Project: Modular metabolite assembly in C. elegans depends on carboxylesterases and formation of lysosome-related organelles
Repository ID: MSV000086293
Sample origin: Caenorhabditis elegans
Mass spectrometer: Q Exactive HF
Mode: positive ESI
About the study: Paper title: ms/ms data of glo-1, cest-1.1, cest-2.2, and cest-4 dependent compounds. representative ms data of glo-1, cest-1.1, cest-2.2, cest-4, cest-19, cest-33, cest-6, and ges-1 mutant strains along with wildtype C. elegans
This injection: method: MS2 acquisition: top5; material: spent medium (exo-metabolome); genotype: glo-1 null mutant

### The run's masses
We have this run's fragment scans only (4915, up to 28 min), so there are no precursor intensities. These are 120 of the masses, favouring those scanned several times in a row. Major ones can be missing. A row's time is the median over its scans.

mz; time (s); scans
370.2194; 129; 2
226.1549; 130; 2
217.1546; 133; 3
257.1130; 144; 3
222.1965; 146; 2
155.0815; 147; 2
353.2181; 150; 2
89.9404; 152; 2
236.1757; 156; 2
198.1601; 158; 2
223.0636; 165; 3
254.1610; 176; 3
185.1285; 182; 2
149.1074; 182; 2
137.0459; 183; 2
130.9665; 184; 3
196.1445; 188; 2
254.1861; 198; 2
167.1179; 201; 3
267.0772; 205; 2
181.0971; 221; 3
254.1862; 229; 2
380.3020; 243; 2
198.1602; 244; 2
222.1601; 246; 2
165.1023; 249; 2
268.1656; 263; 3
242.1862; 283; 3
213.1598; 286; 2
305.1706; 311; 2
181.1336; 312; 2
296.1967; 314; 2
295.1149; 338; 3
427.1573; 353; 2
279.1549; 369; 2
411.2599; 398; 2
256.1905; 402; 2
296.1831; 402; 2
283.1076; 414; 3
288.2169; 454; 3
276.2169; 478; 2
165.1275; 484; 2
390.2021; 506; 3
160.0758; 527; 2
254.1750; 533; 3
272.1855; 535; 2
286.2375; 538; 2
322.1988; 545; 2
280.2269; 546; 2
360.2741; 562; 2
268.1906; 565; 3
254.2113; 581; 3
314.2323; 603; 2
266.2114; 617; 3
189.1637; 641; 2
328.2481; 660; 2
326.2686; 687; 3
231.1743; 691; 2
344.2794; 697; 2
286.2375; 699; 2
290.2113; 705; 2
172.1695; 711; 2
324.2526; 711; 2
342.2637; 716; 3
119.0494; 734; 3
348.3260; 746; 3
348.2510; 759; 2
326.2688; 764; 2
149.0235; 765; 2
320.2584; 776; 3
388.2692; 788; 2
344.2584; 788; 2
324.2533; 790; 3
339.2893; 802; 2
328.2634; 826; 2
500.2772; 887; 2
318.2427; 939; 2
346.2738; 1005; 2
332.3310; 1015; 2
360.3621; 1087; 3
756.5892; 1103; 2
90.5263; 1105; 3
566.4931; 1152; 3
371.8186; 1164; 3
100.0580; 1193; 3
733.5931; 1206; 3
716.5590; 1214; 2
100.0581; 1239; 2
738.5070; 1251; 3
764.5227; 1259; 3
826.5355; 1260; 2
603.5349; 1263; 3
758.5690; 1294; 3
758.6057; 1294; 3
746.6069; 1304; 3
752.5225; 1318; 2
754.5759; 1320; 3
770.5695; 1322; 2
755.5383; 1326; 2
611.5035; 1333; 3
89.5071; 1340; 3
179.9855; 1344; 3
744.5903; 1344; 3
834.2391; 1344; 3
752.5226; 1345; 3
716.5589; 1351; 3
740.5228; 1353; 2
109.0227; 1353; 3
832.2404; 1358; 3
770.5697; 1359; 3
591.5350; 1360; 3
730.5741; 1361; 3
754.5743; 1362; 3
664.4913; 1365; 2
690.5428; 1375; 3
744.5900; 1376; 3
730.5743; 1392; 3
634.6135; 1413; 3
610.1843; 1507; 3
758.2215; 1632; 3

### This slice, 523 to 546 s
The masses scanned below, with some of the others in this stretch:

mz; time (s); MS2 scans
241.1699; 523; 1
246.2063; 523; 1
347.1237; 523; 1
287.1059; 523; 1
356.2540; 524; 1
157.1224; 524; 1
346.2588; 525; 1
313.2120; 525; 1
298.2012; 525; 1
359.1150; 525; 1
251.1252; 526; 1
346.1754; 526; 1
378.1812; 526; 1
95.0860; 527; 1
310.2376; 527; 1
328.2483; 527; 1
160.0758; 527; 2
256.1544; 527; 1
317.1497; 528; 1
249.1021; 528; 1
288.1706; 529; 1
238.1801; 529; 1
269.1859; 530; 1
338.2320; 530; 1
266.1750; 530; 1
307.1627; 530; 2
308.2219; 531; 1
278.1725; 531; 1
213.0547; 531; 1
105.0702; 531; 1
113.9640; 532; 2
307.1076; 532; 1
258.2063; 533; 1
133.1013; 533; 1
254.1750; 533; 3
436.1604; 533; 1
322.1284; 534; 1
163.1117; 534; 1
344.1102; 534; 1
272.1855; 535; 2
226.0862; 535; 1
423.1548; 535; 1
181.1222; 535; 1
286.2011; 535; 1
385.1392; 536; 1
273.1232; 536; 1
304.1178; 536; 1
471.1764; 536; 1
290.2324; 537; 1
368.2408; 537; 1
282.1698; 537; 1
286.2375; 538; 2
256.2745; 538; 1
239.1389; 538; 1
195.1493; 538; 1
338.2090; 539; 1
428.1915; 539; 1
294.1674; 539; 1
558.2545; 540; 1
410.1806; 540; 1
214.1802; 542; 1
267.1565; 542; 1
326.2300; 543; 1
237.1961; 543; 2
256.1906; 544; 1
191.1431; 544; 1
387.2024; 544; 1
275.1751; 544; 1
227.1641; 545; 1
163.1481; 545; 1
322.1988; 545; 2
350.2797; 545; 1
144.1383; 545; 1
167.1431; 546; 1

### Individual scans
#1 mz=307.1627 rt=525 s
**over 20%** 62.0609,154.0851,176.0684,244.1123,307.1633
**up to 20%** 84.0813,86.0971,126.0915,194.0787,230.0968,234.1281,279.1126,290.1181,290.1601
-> Ion formula probably C14H24N2NaO4+.
Peak assignments: 307.1633 = C14H24N2NaO4+ (precursor) | 194.0787 = C8H13NNaO3+ (loss of C6H11NO) | 176.0684 = C8H11NNaO2+ (loss of C6H13NO2) | 154.0851 = C6H13NNaO2+ (loss of C8H11NO2) | 126.0915 = C7H12NO+ (loss of C7H12NNaO3) | 86.0971 = C5H12N+ | 84.0813 = C5H10N+ | 62.0609 = C2H8NO+

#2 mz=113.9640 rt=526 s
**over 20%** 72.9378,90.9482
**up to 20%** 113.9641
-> Reads as iron adduct ion (FeC2H4NO+).

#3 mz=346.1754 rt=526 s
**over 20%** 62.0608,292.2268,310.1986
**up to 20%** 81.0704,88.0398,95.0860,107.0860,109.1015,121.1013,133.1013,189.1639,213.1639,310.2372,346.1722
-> Fragments with one fitting formula: 133.1013 C10H13+, 121.1013 C9H13+, 109.1015 C8H13+, 107.0860 C8H11+, 95.0860 C7H11+, 88.0398 C3H6NO2+, 81.0704 C6H9+, 62.0608 C2H8NO+.

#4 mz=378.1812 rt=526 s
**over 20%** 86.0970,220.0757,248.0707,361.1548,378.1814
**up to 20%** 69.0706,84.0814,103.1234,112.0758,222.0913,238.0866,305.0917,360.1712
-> Likely formula C22H23N3O3 ([M+H]+, ion C22H24N3O3+).
Peak assignments: 378.1814 = C22H24N3O3+ (precursor) | 360.1712 = C22H22N3O2+ (loss of H2O) | 248.0707 = C16H10NO2+ (loss of C6H14N2O) | 222.0913 = C15H12NO+ (loss of C7H12N2O2) | 220.0757 = C15H10NO+ (loss of C7H14N2O2) | 86.0970 = C5H12N+ | 84.0814 = C5H10N+ | 69.0706 = C5H9+

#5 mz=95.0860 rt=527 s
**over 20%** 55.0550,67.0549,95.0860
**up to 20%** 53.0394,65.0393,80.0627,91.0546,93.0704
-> Composition C7H11+; not identified further.
Structure candidates for C7H12O [M+H-H2O]+, most likely first: 13% 2E,4Z-Heptadien-1-ol, CCC=CC=CCO | 87% not listed
Peak assignments: 95.0860 = C7H11+ (precursor) | 67.0549 = C5H7+ (loss of C2H4) | 55.0550 = C4H7+ (loss of C3H4) | 53.0394 = C4H5+ (loss of C3H6)

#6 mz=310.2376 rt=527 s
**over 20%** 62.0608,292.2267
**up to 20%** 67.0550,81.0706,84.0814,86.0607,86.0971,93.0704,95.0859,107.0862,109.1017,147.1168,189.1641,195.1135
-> Composition C18H32NO3+; not identified further.
Peak assignments: 189.1641 = C14H21+ (loss of C4H11NO3) | 147.1168 = C11H15+ (loss of C7H17NO3) | 109.1017 = C8H13+ | 107.0862 = C8H11+ | 95.0859 = C7H11+ | 93.0704 = C7H9+ | 86.0971 = C5H12N+ | 86.0607 = C4H8NO+ | 84.0814 = C5H10N+ | 81.0706 = C6H9+ | 67.0550 = C5H7+ | 62.0608 = C2H8NO+

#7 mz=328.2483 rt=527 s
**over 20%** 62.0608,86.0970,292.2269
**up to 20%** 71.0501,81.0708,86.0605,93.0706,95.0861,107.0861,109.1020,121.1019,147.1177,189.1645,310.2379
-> Tentatively the lipid NAE 16:2;O2 (C18H33NO4, [M+H]+).
Peak assignments: 147.1177 = C11H15+ | 121.1019 = C9H13+ | 109.1020 = C8H13+ | 107.0861 = C8H11+ | 95.0861 = C7H11+ | 93.0706 = C7H9+ | 86.0970 = C5H12N+ | 86.0605 = C4H8NO+ | 81.0708 = C6H9+ | 71.0501 = C4H7O+ | 62.0608 = C2H8NO+

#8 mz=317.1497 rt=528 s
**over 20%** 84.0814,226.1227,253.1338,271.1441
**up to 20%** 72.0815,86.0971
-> Composition C17H21N2O4+; not identified further.
Peak assignments: 253.1338 = C16H17N2O+ (loss of CH2O2 + H2O) | 226.1227 = C15H16NO+ (loss of C2H5NO3) | 84.0814 = C5H10N+

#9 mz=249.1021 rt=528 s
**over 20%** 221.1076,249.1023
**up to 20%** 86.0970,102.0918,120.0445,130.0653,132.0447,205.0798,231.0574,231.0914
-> Formula C16H12N2O ([M+H]+), rings plus double bonds: 12. No structure assigned.
Peak assignments: 249.1023 = C16H13N2O+ (precursor) | 221.1076 = C15H13N2+ (loss of CO) | 132.0447 = C8H6NO+ (loss of C8H7N) | 130.0653 = C9H8N+ (loss of C7H5NO) | 120.0445 = C7H6NO+ (loss of C9H7N)

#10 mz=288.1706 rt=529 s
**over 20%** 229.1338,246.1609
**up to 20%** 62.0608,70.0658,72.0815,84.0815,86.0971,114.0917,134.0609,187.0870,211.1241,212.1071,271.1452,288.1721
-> Likely formula C16H21N3O2 ([M+H]+, ion C16H22N3O2+).
Structure candidates for C16H21N3O2 [M+H]+, most likely first: 20% N-(4-acetamidobutyl)-2-(1H-indol-3-yl)acetamide, CC(=O)NCCCCNC(=O)Cc1c[nH]c2ccccc12 (in silico) | 80% not listed
Peak assignments: 288.1721 = C16H22N3O2+ (precursor) | 271.1452 = C16H19N2O2+ (loss of NH3) | 246.1609 = C14H20N3O+ (loss of C2H2O) | 229.1338 = C14H17N2O+ (loss of C2H5NO) | 212.1071 = C14H14NO+ (loss of C2H8N2O) | 211.1241 = C14H15N2+ (loss of C2H7NO2) | 187.0870 = C11H11N2O+ (loss of C5H11NO) | 134.0609 = C8H8NO+ (loss of C8H14N2O) | 114.0917 = C6H12NO+ (loss of C10H10N2O) | 86.0971 = C5H12N+ | 84.0815 = C5H10N+ | 72.0815 = C4H10N+ | 70.0658 = C4H8N+ | 62.0608 = C2H8NO+

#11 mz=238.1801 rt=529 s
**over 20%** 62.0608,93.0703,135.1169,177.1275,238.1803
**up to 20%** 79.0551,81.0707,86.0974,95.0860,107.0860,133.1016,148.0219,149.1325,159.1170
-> Fragments are those of a N-acylethanolamine. Mass fits NAE 12:3, C14H23NO2, as [M+H]+.
Peak assignments: 238.1803 = C14H24NO2+ (precursor) | 177.1275 = C12H17O+ (loss of C2H7NO) | 159.1170 = C12H15+ | 149.1325 = C11H17+ (loss of C3H7NO2) | 135.1169 = C10H15+ (loss of C4H9NO2) | 133.1016 = C10H13+ (loss of C4H11NO2) | 107.0860 = C8H11+ (loss of C6H13NO2) | 95.0860 = C7H11+ (loss of C7H13NO2) | 93.0703 = C7H9+ (loss of C7H15NO2) | 81.0707 = C6H9+ (loss of C8H15NO2) | 79.0551 = C6H7+ (loss of C8H17NO2) | 62.0608 = C2H8NO+ (loss of C12H16O)

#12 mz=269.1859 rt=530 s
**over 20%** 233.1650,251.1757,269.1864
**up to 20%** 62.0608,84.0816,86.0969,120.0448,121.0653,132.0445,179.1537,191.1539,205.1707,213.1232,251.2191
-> Likely formula C14H24N2O3 ([M+H]+, ion C14H25N2O3+).
Peak assignments: 269.1864 = C14H25N2O3+ (precursor) | 251.1757 = C14H23N2O2+ (loss of H2O) | 233.1650 = C14H21N2O+ (loss of 2 H2O) | 205.1707 = C13H21N2+ (loss of CH2O2 + H2O) | 132.0445 = C8H6NO+ | 121.0653 = C8H9O+ (loss of C6H16N2O2) | 120.0448 = C7H6NO+ | 86.0969 = C5H12N+ (loss of C9H13NO3) | 84.0816 = C5H10N+ (loss of C9H15NO3) | 62.0608 = C2H8NO+

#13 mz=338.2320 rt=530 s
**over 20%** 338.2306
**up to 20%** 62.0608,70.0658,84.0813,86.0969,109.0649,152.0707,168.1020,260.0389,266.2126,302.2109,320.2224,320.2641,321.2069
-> Mass differences fit NH3 to 321.2069, H2O to 320.2224, 2 H2O to 302.2109. Fragments with one fitting formula: 152.0707 C8H10NO2+, 109.0649 C7H9O+, 86.0969 C5H12N+, 84.0813 C5H10N+, 70.0658 C4H8N+, 62.0608 C2H8NO+. Commonly read as 86.0969 (leucine or isoleucine immonium), 84.0813 (lysine or pipecolate immonium), though other structures fit.

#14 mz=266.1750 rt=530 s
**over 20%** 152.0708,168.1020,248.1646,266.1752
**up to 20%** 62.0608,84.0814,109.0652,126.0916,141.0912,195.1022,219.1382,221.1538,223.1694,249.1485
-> Likely formula C15H23NO3 ([M+H]+, ion C15H24NO3+).
Peak assignments: 266.1752 = C15H24NO3+ (precursor) | 248.1646 = C15H22NO2+ (loss of H2O) | 223.1694 = C14H23O2+ (loss of HNCO) | 221.1538 = C14H21O2+ (loss of CH3NO) | 219.1382 = C14H19O2+ (loss of CH5NO) | 195.1022 = C11H15O3+ (loss of C4H9N) | 168.1020 = C9H14NO2+ (loss of C6H10O) | 152.0708 = C8H10NO2+ (loss of C7H14O) | 141.0912 = C8H13O2+ (loss of C7H11NO) | 126.0916 = C7H12NO+ (loss of C8H12O2) | 109.0652 = C7H9O+ (loss of C8H15NO2) | 84.0814 = C5H10N+ (loss of C10H14O3) | 62.0608 = C2H8NO+

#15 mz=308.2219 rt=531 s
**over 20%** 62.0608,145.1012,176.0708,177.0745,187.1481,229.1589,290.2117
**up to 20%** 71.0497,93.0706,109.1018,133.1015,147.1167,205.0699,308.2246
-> Composition C18H30NO3+; not identified further.
Peak assignments: 308.2246 = C18H30NO3+ (precursor) | 290.2117 = C18H28NO2+ (loss of H2O) | 229.1589 = C16H21O+ | 187.1481 = C14H19+ (loss of C4H11NO3) | 147.1167 = C11H15+ (loss of C7H15NO3) | 145.1012 = C11H13+ (loss of C7H17NO3) | 133.1015 = C10H13+ (loss of C8H17NO3) | 109.1018 = C8H13+ (loss of C10H17NO3) | 93.0706 = C7H9+ | 71.0497 = C4H7O+ | 62.0608 = C2H8NO+

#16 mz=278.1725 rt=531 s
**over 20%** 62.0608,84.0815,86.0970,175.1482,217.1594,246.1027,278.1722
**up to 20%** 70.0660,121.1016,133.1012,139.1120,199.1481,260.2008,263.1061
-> Likely formula C14H25NO3 ([M+Na]+, ion C14H25NNaO3+). Another ion of the same compound would help confirm this.
Peak assignments: 278.1722 = C14H25NNaO3+ (precursor) | 175.1482 = C13H19+ | 139.1120 = C9H15O+ (loss of C5H10NNaO2) | 133.1012 = C10H13+ | 121.1016 = C9H13+ (loss of C5H12NNaO3) | 86.0970 = C5H12N+ (loss of C9H13NaO3) | 84.0815 = C5H10N+ (loss of C9H15NaO3) | 70.0660 = C4H8N+ | 62.0608 = C2H8NO+

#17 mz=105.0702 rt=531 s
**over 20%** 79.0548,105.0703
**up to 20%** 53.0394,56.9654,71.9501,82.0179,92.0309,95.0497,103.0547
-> Composition C8H9+; not identified further.
Peak assignments: 105.0703 = C8H9+ (precursor) | 79.0548 = C6H7+ (loss of C2H2) | 53.0394 = C4H5+ (loss of C4H4)

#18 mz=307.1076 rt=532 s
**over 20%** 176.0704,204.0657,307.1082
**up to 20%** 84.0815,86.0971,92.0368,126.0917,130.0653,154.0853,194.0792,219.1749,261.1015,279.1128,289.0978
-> Mass differences fit CO to 279.1128. Tentative formulas, best first: C10H19N4O5S+ 0.51. Top candidate: [M+H]+ of C10H18N4O5S. Assuming C10H19N4O5S+: fragment formulas: 289.0978 C10H17N4O4S+, 279.1128 C9H19N4O4S+, 86.0971 C5H12N+.

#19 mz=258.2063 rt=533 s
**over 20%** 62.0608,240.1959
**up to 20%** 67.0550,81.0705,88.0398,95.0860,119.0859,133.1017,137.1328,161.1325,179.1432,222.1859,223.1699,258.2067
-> Tentatively the lipid NAE 12:1;O (C14H27NO3, [M+H]+).
Peak assignments: 258.2067 = C14H28NO3+ (precursor) | 240.1959 = C14H26NO2+ (loss of H2O) | 222.1859 = C14H24NO+ (loss of 2 H2O) | 179.1432 = C12H19O+ | 161.1325 = C12H17+ | 137.1328 = C10H17+ (loss of C4H11NO3) | 119.0859 = C9H11+ | 95.0860 = C7H11+ (loss of C7H17NO3) | 81.0705 = C6H9+ (loss of C8H19NO3) | 62.0608 = C2H8NO+ (loss of C12H20O2)

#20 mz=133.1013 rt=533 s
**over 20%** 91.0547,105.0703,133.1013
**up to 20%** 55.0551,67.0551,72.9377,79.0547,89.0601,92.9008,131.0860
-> Composition C10H13+; not identified further.
Peak assignments: 133.1013 = C10H13+ (precursor) | 105.0703 = C8H9+ (loss of C2H4) | 91.0547 = C7H7+ (loss of C3H6) | 67.0551 = C5H7+ (loss of C5H6) | 55.0551 = C4H7+ (loss of C6H6)

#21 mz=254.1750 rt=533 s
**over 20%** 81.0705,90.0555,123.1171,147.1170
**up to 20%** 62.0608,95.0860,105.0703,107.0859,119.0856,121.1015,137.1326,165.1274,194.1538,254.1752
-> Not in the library, but it fragments like FA 15:2 amide of alanine offset by -56.0626 = -C4H8. Likely C14H23NO3, observed as [M+H]+. The link is tentative.
Peak assignments: 254.1752 = C14H24NO3+ (precursor) | 165.1274 = C11H17O+ (loss of C3H7NO2) | 147.1170 = C11H15+ (loss of C3H9NO3) | 137.1326 = C10H17+ (loss of C4H7NO3) | 123.1171 = C9H15+ (loss of C5H9NO3) | 121.1015 = C9H13+ (loss of C5H11NO3) | 119.0856 = C9H11+ (loss of C5H13NO3) | 107.0859 = C8H11+ (loss of C6H13NO3) | 105.0703 = C8H9+ (loss of C6H15NO3) | 95.0860 = C7H11+ (loss of C7H13NO3) | 90.0555 = C3H8NO2+ (loss of C11H16O) | 81.0705 = C6H9+ (loss of C8H15NO3)

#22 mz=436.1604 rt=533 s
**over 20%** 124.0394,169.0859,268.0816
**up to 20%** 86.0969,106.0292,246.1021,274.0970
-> Ion formula probably C21H26NO9+.
Structure candidates for C21H25NO9 [M+H]+, most likely first: 15% COc1ccc(C(CC(=O)NCCC(=O)O)c2c(O)cc(C)oc2=O)c(OC)c1OC | 7% COC(=O)CC(c1cc(OC)c(OC)c(OC)c1)c1c(O)cc(C)n(CC(=O)O)c1=O | 5% COC(=O)CC(c1ccc(OC)c(OC)c1OC)c1c(O)cc(C)n(CC(=O)O)c1=O | 73% not listed
Peak assignments: 169.0859 = C9H13O3+ | 124.0394 = C6H6NO2+

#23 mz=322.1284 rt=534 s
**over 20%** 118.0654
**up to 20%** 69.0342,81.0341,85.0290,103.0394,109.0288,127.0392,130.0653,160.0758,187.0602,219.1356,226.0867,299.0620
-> Composition C16H20NO6+; not identified further. Class: Nucleoside and nucleotide analogues.
Peak assignments: 226.0867 = C14H12NO2+ | 160.0758 = C10H10NO+ (loss of C6H10O5) | 130.0653 = C9H8N+ (loss of C7H12O6) | 127.0392 = C6H7O3+ (loss of C10H13NO3) | 118.0654 = C8H8N+ | 109.0288 = C6H5O2+ | 85.0290 = C4H5O2+

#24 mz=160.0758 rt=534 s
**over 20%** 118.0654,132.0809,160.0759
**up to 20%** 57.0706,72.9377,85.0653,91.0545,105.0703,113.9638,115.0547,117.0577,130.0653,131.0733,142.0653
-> [M+H]+, C10H9NO, c1ccc2[nH]cc(CC=O)c2c1, Indole-3-acetaldehyde [level 2]. (Organoheterocyclic compounds > Indoles and derivatives).
Peak assignments: 160.0759 = C10H10NO+ (precursor) | 142.0653 = C10H8N+ (loss of H2O) | 132.0809 = C9H10N+ (loss of CO) | 131.0733 = C9H9N+• | 130.0653 = C9H8N+ indolylmethyl (quinolinium) | 118.0654 = C8H8N+ (loss of C2H2O) | 117.0577 = C8H7N+• | 115.0547 = C9H7+ (loss of CH3NO) | 105.0703 = C8H9+ (loss of C2HNO) | 91.0545 = C7H7+ (loss of C3H3NO)

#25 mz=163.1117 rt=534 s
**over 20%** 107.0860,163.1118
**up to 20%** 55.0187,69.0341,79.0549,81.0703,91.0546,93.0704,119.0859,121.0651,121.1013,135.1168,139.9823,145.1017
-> Composition C11H15O+; not identified further.
Peak assignments: 163.1118 = C11H15O+ (precursor) | 145.1017 = C11H13+ (loss of H2O) | 135.1168 = C10H15+ (loss of CO) | 121.1013 = C9H13+ (loss of C2H2O) | 121.0651 = C8H9O+ (loss of C3H6) | 119.0859 = C9H11+ (loss of C2H4O) | 107.0860 = C8H11+ (loss of C3H4O) | 93.0704 = C7H9+ (loss of C4H6O) | 91.0546 = C7H7+ (loss of C4H8O) | 81.0703 = C6H9+ (loss of C5H6O) | 79.0549 = C6H7+ (loss of C5H8O) | 69.0341 = C4H5O+ (loss of C7H10) | 55.0187 = C3H3O+ (loss of C8H12)

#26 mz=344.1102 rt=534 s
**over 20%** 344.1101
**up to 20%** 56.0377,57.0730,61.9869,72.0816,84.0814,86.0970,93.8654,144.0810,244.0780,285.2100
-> Likely formula C16H19NO6 ([M+Na]+, ion C16H19NNaO6+). Another ion of the same compound would help confirm this.
Peak assignments: 344.1101 = C16H19NNaO6+ (precursor) | 144.0810 = C10H10N+ | 86.0970 = C5H12N+ | 84.0814 = C5H10N+ | 72.0816 = C4H10N+

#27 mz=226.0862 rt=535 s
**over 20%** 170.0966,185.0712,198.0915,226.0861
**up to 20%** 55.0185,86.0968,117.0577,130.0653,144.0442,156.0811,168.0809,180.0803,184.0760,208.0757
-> Mass differences fit H2O to 208.0757, CO to 198.0915, C2H2O to 184.0760, CH2O2 to 180.0803. Fragments with one fitting formula: 156.0811 C11H10N+, 130.0653 C9H8N+, 86.0968 C5H12N+, 55.0185 C3H3O+. Commonly read as 130.0653 (indole methylene), though other structures fit.

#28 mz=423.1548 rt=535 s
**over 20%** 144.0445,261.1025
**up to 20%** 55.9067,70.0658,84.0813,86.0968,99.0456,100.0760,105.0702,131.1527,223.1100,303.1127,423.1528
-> Mass differences fit C6H10O5 to 261.1025. Fragments with one fitting formula: 144.0445 C9H6NO+, 105.0702 C8H9+, 70.0658 C4H8N+. Tentative formulas, best first: C15H27N4O8S+ 0.19.

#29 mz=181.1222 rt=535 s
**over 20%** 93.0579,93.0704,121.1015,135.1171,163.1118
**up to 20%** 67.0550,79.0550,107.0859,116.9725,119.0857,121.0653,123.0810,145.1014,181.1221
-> Composition C11H17O2+; not identified further.
Peak assignments: 181.1221 = C11H17O2+ (precursor) | 163.1118 = C11H15O+ (loss of H2O) | 145.1014 = C11H13+ (loss of 2 H2O) | 135.1171 = C10H15+ (loss of CH2O2) | 123.0810 = C8H11O+ (loss of C3H6O) | 121.1015 = C9H13+ (loss of C2H4O2) | 121.0653 = C8H9O+ (loss of C3H8O) | 119.0857 = C9H11+ (loss of C2H6O2) | 107.0859 = C8H11+ (loss of C3H6O2) | 93.0704 = C7H9+ (loss of C4H8O2) | 79.0550 = C6H7+ (loss of C5H10O2) | 67.0550 = C5H7+ (loss of C6H10O2)

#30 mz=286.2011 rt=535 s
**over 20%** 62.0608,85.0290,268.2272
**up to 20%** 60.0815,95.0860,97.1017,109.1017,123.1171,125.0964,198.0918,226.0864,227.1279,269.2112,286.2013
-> acylcarnitine; CAR 8:1; C15H27NO4; [M+H]+. The chain is known only by its carbons and double bonds.
Peak assignments: 286.2013 = C15H28NO4+ (precursor) | 227.1279 = C12H19O4+ (loss of C3H9N) | 125.0964 = C8H13O+ (loss of C7H15NO3) | 123.1171 = C9H15+ (loss of C6H13NO4) | 109.1017 = C8H13+ (loss of C7H15NO4) | 97.1017 = C7H13+ (loss of C8H15NO4) | 95.0860 = C7H11+ (loss of C8H17NO4) | 85.0290 = C4H5O2+ | 62.0608 = C2H8NO+ | 60.0815 = C3H10N+

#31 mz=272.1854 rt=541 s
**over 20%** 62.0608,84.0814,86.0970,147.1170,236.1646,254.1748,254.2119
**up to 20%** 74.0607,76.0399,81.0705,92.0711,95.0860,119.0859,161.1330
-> Likely formula C14H25NO4 ([M+H]+, ion C14H26NO4+).
Peak assignments: 236.1646 = C14H22NO2+ (loss of 2 H2O) | 161.1330 = C12H17+ | 147.1170 = C11H15+ | 119.0859 = C9H11+ | 95.0860 = C7H11+ (loss of C7H15NO4) | 92.0711 = C3H10NO2+ (loss of C11H16O2) | 86.0970 = C5H12N+ (loss of C9H14O4) | 84.0814 = C5H10N+ (loss of C9H16O4) | 81.0705 = C6H9+ (loss of C8H17NO4) | 76.0399 = C2H6NO2+ (loss of C12H20O2) | 74.0607 = C3H8NO+ (loss of C11H18O3) | 62.0608 = C2H8NO+

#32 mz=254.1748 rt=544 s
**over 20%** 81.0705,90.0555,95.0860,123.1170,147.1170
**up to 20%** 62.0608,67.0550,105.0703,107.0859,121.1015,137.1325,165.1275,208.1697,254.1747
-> Comes out with scan 31, and the two masses fit one molecule, C14H25NO4, as [M+H]+ there and [M+H-H2O]+ here. The ion is then C14H24NO3+.
Peak assignments: 254.1747 = C14H24NO3+ (precursor) | 208.1697 = C13H22NO+ (loss of CH2O2) | 165.1275 = C11H17O+ (loss of C3H7NO2) | 147.1170 = C11H15+ (loss of C3H9NO3) | 137.1325 = C10H17+ (loss of C4H7NO3) | 123.1170 = C9H15+ (loss of C5H9NO3) | 121.1015 = C9H13+ (loss of C5H11NO3) | 107.0859 = C8H11+ (loss of C6H13NO3) | 105.0703 = C8H9+ (loss of C6H15NO3) | 95.0860 = C7H11+ (loss of C7H13NO3) | 90.0555 = C3H8NO2+ (loss of C11H16O) | 81.0705 = C6H9+ (loss of C8H15NO3) | 67.0550 = C5H7+ (loss of C9H17NO3)

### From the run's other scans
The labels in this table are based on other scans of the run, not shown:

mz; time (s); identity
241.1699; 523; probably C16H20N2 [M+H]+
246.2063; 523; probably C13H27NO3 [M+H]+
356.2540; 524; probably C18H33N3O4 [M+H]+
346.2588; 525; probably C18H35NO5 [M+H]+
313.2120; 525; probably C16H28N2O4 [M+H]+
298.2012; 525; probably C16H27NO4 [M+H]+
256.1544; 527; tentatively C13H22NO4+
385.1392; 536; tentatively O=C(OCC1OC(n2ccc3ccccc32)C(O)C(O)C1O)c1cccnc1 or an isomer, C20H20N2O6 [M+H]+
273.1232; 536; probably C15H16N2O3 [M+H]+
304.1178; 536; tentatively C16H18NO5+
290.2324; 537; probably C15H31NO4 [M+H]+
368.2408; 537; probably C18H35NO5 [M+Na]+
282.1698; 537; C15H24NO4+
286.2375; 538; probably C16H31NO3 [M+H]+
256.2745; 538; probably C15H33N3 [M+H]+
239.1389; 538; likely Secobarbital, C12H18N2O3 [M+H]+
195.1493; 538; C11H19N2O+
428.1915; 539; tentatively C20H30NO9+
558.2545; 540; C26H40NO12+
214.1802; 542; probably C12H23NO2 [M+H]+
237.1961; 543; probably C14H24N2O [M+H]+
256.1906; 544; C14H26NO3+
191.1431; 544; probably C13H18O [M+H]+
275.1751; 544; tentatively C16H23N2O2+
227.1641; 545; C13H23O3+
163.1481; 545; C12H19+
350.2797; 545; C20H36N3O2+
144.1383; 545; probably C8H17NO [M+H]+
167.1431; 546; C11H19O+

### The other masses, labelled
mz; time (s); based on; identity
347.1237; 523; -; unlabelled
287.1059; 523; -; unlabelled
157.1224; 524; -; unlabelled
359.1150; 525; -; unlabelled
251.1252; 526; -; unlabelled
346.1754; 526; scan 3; unlabelled
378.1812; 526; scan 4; probably C22H23N3O3 [M+H]+
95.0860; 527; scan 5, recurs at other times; C7H11+ (perhaps background, or a peak's tail)
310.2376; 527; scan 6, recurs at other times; C18H32NO3+ (perhaps background, or a peak's tail)
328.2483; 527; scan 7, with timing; tentatively NAE 16:2;O2, C18H33NO4 [M+H]+, though it may just be [M+H-H2O]+ of the molecule that gives 346.2588 (C18H35NO5)
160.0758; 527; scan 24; putatively Indole-3-acetaldehyde, C10H9NO [M+H]+
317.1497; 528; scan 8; C17H21N2O4+
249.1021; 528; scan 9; probably C16H12N2O [M+H]+
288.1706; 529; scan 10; probably C16H21N3O2 [M+H]+
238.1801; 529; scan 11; NAE 12:3, C14H23NO2 [M+H]+
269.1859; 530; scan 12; probably C14H24N2O3 [M+H]+
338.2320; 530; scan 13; unlabelled
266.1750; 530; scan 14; probably C15H23NO3 [M+H]+
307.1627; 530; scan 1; tentatively C14H24N2NaO4+
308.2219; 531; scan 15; C18H30NO3+
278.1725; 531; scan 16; probably C14H25NO3 [M+Na]+
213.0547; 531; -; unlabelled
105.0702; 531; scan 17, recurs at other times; C8H9+ (perhaps background, or a peak's tail)
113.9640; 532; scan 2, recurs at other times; probably an iron adduct ion (perhaps background, or a peak's tail)
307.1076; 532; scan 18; unlabelled
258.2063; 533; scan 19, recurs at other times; tentatively NAE 12:1;O, C14H27NO3 [M+H]+ (perhaps background, or a peak's tail)
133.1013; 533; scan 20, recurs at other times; C10H13+ (perhaps background, or a peak's tail)
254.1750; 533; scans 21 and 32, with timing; probably [M+H-H2O]+ of the molecule that gives 272.1855 (C14H25NO4)
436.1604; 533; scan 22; tentatively C21H26NO9+
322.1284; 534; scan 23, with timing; probably [M+H]+ of the molecule that gives 344.1102 (C16H19NO6)
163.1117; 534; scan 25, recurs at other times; C11H15O+ (perhaps background, or a peak's tail)
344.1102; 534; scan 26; probably C16H19NO6 [M+Na]+
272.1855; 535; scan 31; probably C14H25NO4 [M+H]+
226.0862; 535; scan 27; unlabelled
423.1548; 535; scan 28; unlabelled
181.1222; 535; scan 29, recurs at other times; C11H17O2+ (perhaps background, or a peak's tail)
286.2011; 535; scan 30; CAR 8:1, C15H27NO4 [M+H]+
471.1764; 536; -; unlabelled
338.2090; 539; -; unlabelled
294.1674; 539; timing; probably [M+Na]+ of the molecule that gives 272.1855 (C14H25NO4)
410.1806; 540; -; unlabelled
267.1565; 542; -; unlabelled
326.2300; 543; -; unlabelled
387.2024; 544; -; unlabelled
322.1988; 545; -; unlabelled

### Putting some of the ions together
- At 534 s, 2 masses probably come from one molecule, C16H19NO6: 344.1102 [M+Na]+ and 322.1284 [M+H]+.
- At 535 s, 3 masses probably come from one molecule, C14H25NO4: 272.1855 [M+H]+, 294.1674 [M+Na]+ and 254.1750 [M+H-H2O]+.